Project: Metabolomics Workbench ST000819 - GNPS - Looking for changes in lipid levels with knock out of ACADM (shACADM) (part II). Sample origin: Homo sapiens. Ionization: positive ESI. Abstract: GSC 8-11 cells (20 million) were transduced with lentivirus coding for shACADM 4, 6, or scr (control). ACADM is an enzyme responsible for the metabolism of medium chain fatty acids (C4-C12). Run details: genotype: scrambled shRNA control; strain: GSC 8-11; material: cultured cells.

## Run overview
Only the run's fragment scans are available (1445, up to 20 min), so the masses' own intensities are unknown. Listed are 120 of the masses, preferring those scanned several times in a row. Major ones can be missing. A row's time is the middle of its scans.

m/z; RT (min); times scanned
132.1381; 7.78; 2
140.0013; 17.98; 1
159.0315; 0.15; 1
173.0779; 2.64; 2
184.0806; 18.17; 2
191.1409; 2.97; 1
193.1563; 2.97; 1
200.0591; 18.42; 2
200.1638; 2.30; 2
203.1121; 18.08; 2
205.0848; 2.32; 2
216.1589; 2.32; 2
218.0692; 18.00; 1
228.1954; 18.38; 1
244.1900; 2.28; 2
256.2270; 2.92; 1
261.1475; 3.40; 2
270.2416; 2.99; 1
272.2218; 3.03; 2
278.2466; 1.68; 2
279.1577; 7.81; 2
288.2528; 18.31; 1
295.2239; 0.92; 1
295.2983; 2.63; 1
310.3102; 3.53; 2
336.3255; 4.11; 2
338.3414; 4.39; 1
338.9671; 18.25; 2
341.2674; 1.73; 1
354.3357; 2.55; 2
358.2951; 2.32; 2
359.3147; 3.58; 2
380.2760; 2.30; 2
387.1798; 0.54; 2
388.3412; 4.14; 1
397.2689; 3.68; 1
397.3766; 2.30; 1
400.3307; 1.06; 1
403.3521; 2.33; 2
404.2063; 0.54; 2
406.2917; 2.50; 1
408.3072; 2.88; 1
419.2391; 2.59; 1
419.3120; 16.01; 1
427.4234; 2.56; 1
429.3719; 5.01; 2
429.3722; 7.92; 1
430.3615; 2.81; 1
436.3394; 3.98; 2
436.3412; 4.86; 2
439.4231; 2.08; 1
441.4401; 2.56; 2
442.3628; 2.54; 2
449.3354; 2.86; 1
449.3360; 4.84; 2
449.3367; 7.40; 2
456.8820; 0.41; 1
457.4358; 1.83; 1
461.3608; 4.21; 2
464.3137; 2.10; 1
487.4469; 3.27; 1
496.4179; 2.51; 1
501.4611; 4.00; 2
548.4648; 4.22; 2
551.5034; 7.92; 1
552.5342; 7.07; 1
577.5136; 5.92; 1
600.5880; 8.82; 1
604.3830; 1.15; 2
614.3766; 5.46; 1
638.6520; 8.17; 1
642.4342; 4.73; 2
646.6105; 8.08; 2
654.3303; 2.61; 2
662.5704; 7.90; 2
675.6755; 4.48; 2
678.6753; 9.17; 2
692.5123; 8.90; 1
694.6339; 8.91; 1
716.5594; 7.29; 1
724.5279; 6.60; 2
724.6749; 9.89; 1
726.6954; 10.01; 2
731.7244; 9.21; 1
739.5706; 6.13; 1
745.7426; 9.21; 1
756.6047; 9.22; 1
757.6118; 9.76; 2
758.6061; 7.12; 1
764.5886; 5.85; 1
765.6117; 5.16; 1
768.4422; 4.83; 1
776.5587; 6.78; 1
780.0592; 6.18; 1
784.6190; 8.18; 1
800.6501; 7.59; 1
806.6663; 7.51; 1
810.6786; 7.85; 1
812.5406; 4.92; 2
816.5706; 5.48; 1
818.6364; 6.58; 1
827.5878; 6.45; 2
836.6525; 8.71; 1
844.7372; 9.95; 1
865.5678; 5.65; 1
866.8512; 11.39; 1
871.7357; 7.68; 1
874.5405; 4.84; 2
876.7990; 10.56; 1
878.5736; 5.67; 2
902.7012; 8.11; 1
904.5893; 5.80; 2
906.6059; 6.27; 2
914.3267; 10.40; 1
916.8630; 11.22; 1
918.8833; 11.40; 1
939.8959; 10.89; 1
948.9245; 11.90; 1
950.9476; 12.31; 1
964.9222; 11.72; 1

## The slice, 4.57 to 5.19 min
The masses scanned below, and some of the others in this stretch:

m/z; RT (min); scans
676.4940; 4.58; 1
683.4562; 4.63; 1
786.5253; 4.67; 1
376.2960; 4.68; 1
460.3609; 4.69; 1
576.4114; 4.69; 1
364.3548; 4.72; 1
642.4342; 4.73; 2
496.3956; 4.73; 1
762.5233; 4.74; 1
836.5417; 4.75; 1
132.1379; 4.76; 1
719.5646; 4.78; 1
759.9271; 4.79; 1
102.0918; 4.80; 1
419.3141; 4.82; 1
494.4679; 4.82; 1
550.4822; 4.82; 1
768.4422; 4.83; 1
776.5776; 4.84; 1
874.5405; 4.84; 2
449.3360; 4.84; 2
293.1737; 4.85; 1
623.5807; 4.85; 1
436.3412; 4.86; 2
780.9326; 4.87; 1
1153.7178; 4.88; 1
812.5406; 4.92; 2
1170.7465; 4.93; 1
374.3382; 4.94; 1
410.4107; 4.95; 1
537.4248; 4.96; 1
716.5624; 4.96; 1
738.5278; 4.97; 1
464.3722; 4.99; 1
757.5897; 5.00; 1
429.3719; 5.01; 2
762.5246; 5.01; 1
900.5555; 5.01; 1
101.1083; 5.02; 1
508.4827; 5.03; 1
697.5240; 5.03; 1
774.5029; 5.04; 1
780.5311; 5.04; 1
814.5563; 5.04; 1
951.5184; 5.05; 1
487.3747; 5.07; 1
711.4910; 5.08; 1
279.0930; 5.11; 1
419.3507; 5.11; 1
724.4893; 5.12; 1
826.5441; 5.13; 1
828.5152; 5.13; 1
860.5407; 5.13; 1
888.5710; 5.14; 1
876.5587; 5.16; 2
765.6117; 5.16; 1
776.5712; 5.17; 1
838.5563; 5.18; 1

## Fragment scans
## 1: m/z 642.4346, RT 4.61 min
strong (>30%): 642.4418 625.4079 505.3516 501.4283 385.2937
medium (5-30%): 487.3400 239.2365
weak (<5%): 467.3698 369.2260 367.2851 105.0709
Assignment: Precursor loses NH3 to 625.4079. Formula candidates: C38H60NO7+, score 0.73. If right, neutral C38H56O7, [M+NH4]+. Assuming C38H60NO7+: fragments: 625.4079 C38H57O7+, 505.3516 C30H49O6+, 501.4283 C33H57O3+, 487.3400 C30H47O5+, 385.2937 C22H41O5+, 369.2260 C20H33O6+, 367.2851 C22H39O4+, 239.2365 C16H31O+, 105.0709 C8H9+. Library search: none.

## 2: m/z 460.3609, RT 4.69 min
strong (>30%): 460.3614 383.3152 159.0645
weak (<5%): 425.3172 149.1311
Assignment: Best ion formula, uncertain: C25H50NO6+.
Annotated peaks:
159.0645 = C7H11O4+
383.3152 = C23H43O4+
460.3614 = C25H50NO6+ precursor

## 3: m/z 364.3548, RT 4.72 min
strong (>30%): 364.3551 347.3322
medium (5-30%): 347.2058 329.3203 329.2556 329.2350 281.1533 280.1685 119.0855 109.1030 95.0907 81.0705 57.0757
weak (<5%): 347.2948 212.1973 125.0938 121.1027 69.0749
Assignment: Best ion formula, uncertain: C24H46NO+. A better scan would help confirm this.
Annotated peaks:
81.0705 = C6H9+
119.0855 = C9H11+
329.3203 = C24H41+
347.3322 = C24H43O+
364.3551 = C24H46NO+ precursor

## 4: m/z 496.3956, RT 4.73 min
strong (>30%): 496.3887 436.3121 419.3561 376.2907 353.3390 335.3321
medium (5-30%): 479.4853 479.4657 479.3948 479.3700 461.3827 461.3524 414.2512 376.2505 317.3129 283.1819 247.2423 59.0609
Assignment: Precursor loses NH3 to 479.3700. Small ions: 59.0609 C2H7N2+. No formula scored well. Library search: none.

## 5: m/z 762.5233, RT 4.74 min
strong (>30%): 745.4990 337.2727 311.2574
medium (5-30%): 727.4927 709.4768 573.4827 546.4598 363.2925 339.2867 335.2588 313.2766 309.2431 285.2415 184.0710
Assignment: Best ion formula, uncertain: C40H77NO10P+.
Annotated peaks:
285.2415 = C17H33O3+
309.2431 = C19H33O3+
311.2574 = C19H35O3+
313.2766 = C22H35N+•
335.2588 = C21H35O3+
337.2727 = C21H37O3+
339.2867 = C21H39O3+
546.4598 = C35H62O4+•
709.4768 = C40H70O8P+
727.4927 = C40H72O9P+
745.4990 = C40H74O10P+

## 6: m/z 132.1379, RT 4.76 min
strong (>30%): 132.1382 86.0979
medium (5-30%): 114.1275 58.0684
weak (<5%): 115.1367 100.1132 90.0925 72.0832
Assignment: Best ion formula, uncertain: C7H18NO+. A better scan would help confirm this.

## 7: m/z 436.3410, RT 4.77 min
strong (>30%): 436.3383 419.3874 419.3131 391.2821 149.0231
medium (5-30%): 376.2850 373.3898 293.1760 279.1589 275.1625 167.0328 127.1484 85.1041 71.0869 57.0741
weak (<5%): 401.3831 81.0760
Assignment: [M+NH4]+ of C26H42O4; a weak lead is Diisononyl phthalate, CC(C)CCCCCCOC(=O)c1ccccc1C(=O)OCCCCCCC(C)C or something close to it. Likely class: Benzene and substituted derivatives.
Chance of each structure for C26H42O4 [M+NH4]+:
Diisononyl phthalate, CC(C)CCCCCCOC(=O)c1ccccc1C(=O)OCCCCCCC(C)C: 0.40
bis(3,5,5-trimethylhexyl) benzene-1,3-dicarboxylate, CC(CCOC(=O)c1cccc(C(=O)OCCC(C)CC(C)(C)C)c1)CC(C)(C)C: 0.05
Dinonyl phthalate, CCCCCCCCCOC(=O)c1ccccc1C(=O)OCCCCCCCCC: 0.04
bis(3,5,5-trimethylhexyl) benzene-1,4-dicarboxylate, CC(CCOC(=O)c1ccc(C(=O)OCCC(C)CC(C)(C)C)cc1)CC(C)(C)C: 0.04
not listed: 0.47
Annotated peaks:
127.1484 = C9H19+
149.0231 = C8H5O3+
167.0328 = C8H7O4+
279.1589 = C16H23O4+
293.1760 = C17H25O4+
376.2850 = C23H38NO3+
391.2821 = C24H39O4+
419.3131 = C26H43O4+
436.3383 = C26H46NO4+ precursor

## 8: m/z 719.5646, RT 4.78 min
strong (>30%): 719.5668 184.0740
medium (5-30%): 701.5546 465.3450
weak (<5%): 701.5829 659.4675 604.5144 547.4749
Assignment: Ion C39H80N2O7P+, likely [M+H]+ of C39H79N2O7P; structure open.
Annotated peaks:
184.0740 = C5H15NO4P+
465.3450 = C23H50N2O5P+
701.5546 = C39H78N2O6P+
719.5668 = C39H80N2O7P+ precursor

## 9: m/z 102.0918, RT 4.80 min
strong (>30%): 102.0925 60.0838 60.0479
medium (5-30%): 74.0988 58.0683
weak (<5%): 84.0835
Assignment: Best ion formula, uncertain: C5H12NO+.

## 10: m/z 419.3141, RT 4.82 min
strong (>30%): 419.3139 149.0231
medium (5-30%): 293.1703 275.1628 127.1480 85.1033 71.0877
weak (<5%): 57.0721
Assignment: Comes out with scan 7, and together they fit one molecule, C26H42O4, as [M+NH4]+ there and [M+H]+ here. Likely Diisononyl phthalate, CC(C)CCCCCCOC(=O)c1ccccc1C(=O)OCCCCCCC(C)C or a close isomer (C26H42O4, [M+H]+). Likely class: Benzene and substituted derivatives.
Chance of each structure for C26H42O4 [M+H]+:
Diisononyl phthalate, CC(C)CCCCCCOC(=O)c1ccccc1C(=O)OCCCCCCC(C)C: 0.43
Bis(3,5,5-trimethylhexyl) phthalate, CC(CCOC(=O)c1ccccc1C(=O)OCCC(C)CC(C)(C)C)CC(C)(C)C: 0.08
not listed: 0.49
Annotated peaks:
127.1480 = C9H19+
149.0231 = C8H5O3+
275.1628 = C17H23O3+
419.3139 = C26H43O4+ precursor

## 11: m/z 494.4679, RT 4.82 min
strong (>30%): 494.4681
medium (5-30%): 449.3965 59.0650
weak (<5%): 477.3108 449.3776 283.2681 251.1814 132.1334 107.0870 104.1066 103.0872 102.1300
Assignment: Small ions: 104.1066 C5H14NO+, 103.0872 C4H11N2O+. No formula scored well. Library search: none.

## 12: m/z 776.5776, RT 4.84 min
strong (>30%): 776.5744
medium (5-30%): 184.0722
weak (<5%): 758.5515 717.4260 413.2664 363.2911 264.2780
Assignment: A weak lead: PC O-34:2;O2, C42H82NO9P, [M+H]+.
Annotated peaks:
184.0722 = C5H15NO4P+
776.5744 = C42H83NO9P+ precursor

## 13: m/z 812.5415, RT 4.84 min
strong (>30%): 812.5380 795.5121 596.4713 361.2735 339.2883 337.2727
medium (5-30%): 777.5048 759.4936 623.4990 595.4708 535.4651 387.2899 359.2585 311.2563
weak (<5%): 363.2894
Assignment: Ion C44H79NO10P+, likely [M+NH4]+ of C44H75O10P; structure open. Likely class: Glycerophospholipids.
Annotated peaks:
311.2563 = C19H35O3+
337.2727 = C21H37O3+
339.2883 = C21H39O3+
359.2585 = C23H35O3+
361.2735 = C23H37O3+
363.2894 = C23H39O3+
387.2899 = C25H39O3+
759.4936 = C44H72O8P+
777.5048 = C44H74O9P+
795.5121 = C44H76O10P+
812.5380 = C44H79NO10P+ precursor

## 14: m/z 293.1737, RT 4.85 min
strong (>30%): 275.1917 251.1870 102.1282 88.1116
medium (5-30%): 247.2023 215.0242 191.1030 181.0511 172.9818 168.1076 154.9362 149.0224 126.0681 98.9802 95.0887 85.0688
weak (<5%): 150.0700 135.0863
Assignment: Small ions: 102.1282 C6H16N+, 88.1116 C5H14N+. No formula scored well. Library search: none.

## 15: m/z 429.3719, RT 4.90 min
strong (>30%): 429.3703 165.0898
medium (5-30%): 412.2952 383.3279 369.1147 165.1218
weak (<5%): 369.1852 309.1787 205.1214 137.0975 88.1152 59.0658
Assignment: Ion formula C29H49O2+; adduct and structure open.
Annotated peaks:
165.0898 = C10H13O2+
205.1214 = C13H17O2+
383.3279 = C27H43O+
429.3703 = C29H49O2+ precursor

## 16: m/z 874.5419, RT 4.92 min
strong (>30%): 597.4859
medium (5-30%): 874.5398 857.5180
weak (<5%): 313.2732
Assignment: Ion C45H81NO13P+, likely [M+NH4]+ of C45H77O13P; structure open. Likely class: Glycerophospholipids.
Annotated peaks:
313.2732 = C19H37O3+
857.5180 = C45H78O13P+
874.5398 = C45H81NO13P+ precursor

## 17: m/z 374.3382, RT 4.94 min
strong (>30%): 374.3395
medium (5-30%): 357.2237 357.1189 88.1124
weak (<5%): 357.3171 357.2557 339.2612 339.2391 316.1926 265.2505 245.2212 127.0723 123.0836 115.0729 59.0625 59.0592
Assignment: Small ions: 88.1124 C5H14N+, 59.0592 C2H7N2+. No formula scored well. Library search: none.

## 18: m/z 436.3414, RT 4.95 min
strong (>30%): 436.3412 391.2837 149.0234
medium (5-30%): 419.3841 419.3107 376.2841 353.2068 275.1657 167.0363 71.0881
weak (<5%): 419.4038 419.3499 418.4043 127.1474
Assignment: Elutes with scan 10, and the two masses fit one molecule, C26H42O4, as [M+H]+ there and [M+NH4]+ here. Likely Diisononyl phthalate, CC(C)CCCCCCOC(=O)c1ccccc1C(=O)OCCCCCCC(C)C or a close isomer (C26H42O4, [M+NH4]+). Likely class: Benzene and substituted derivatives. A better scan would help confirm this.
Annotated peaks:
127.1474 = C9H19+
149.0234 = C8H5O3+
376.2841 = C23H38NO3+
391.2837 = C24H39O4+
436.3412 = C26H46NO4+ precursor

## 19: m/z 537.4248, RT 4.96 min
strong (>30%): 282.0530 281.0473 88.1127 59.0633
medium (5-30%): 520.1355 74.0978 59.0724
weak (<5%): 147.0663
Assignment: Best ion formula, uncertain: C31H57N2O5+. This ion alone may not settle the call.

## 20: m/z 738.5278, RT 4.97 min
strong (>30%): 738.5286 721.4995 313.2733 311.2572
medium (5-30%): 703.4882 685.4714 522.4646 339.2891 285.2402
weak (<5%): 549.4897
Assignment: Precursor loses NH3 to 721.4995, H2O + NH3 to 703.4882. Formula candidates: C38H77NO10P+, score 0.52; C45H72NO7+, score 0.44. Assuming C38H77NO10P+: assigned ions: 721.4995 C38H74O10P+, 703.4882 C38H72O9P+, 549.4897 C35H65O4+, 339.2891 C21H39O3+, 313.2733 C19H37O3+, 311.2572 C19H35O3+, 285.2402 C17H33O3+. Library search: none.

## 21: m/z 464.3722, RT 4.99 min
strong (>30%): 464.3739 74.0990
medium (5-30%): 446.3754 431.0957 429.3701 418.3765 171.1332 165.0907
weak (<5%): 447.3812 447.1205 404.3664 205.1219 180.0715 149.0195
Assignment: Best ion formula, uncertain: C28H50NO4+. A better scan would help confirm this.

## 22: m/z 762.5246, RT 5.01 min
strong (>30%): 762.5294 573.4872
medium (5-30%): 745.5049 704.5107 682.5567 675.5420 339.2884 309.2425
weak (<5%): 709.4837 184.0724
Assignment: [M+NH4]+ of PG 34:3, C40H73O10P (rule-based lipid annotation).
Annotated peaks:
309.2425 = C19H33O3+
339.2884 = C21H39O3+
573.4872 = C37H65O4+
709.4837 = C40H70O8P+
745.5049 = C40H74O10P+
762.5294 = C40H77NO10P+ precursor

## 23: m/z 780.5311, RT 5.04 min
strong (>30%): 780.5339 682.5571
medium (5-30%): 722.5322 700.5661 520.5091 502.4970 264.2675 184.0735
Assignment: Precursor loses HPO3 to 700.5661, H3PO4 to 682.5571. No formula scored well. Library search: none.

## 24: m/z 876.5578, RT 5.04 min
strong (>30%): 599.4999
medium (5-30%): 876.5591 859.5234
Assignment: Ion C45H83NO13P+, likely [M+NH4]+ of C45H79O13P; structure open.
Annotated peaks:
599.4999 = C39H67O4+
876.5591 = C45H83NO13P+ precursor

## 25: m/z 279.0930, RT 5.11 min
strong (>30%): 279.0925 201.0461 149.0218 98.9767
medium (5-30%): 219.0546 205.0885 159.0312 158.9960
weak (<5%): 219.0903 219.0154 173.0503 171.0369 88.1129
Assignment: Ion formula C18H16OP+; adduct and structure open.

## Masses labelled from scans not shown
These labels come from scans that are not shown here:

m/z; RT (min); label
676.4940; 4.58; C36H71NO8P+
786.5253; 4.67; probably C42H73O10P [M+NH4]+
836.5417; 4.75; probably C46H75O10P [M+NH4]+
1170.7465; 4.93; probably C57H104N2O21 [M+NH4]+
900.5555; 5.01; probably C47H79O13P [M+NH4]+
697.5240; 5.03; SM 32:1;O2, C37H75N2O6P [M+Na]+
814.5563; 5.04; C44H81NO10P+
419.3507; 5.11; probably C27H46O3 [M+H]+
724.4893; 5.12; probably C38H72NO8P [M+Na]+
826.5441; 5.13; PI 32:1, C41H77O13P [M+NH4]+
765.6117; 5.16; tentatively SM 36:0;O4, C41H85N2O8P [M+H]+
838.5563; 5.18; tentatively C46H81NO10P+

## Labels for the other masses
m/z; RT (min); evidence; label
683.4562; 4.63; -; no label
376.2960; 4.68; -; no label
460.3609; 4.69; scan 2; tentatively C25H50NO6+
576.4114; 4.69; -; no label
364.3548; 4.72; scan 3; tentatively C24H46NO+
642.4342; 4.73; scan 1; no label
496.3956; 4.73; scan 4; no label
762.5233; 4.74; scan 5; tentatively C40H77NO10P+
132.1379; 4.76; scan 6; tentatively C7H18NO+
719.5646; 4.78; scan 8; probably C39H79N2O7P [M+H]+
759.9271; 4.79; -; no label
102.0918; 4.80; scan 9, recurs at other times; tentatively C5H12NO+ (perhaps background, or a peak's tail)
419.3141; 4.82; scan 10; likely Diisononyl phthalate or an isomer, C26H42O4 [M+H]+, usually a lab contaminant
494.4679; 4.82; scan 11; no label
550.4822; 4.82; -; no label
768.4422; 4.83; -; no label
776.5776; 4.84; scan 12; tentatively PC O-34:2;O2, C42H82NO9P [M+H]+
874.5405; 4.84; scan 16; probably C45H77O13P [M+NH4]+
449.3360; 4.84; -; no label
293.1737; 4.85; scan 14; no label
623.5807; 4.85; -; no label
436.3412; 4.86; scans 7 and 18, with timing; probably [M+NH4]+ of the molecule that gives 419.3141 (likely Diisononyl phthalate or an isomer), usually a lab contaminant
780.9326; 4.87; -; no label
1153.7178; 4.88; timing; probably [M+H]+ of the molecule that gives 1170.7465 (C57H104N2O21)
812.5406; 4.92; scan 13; probably C44H75O10P [M+NH4]+
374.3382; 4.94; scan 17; no label
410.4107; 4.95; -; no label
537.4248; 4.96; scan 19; tentatively C31H57N2O5+
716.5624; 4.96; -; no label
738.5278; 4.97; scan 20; no label
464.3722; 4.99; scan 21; tentatively C28H50NO4+
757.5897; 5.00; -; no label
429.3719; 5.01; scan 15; C29H49O2+
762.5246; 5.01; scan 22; PG 34:3 or its isomer BMP, C40H73O10P [M+NH4]+
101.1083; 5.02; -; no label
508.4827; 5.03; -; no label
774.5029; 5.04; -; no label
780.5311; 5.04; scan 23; no label
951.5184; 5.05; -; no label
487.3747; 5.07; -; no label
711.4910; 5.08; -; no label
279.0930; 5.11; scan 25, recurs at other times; probably C18H16OP+ (perhaps background, or a peak's tail)
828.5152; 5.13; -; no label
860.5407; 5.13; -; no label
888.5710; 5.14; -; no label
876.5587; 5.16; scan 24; probably C45H79O13P [M+NH4]+
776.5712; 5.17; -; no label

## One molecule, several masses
- At 4.82 min, 2 masses probably come from one molecule, likely Diisononyl phthalate or an isomer (C26H42O4), usually a lab contaminant: 419.3141 [M+H]+ and 436.3412 [M+NH4]+.
- At 4.93 min, 2 masses probably come from one molecule, C57H104N2O21: 1170.7465 [M+NH4]+ and 1153.7178 [M+H]+.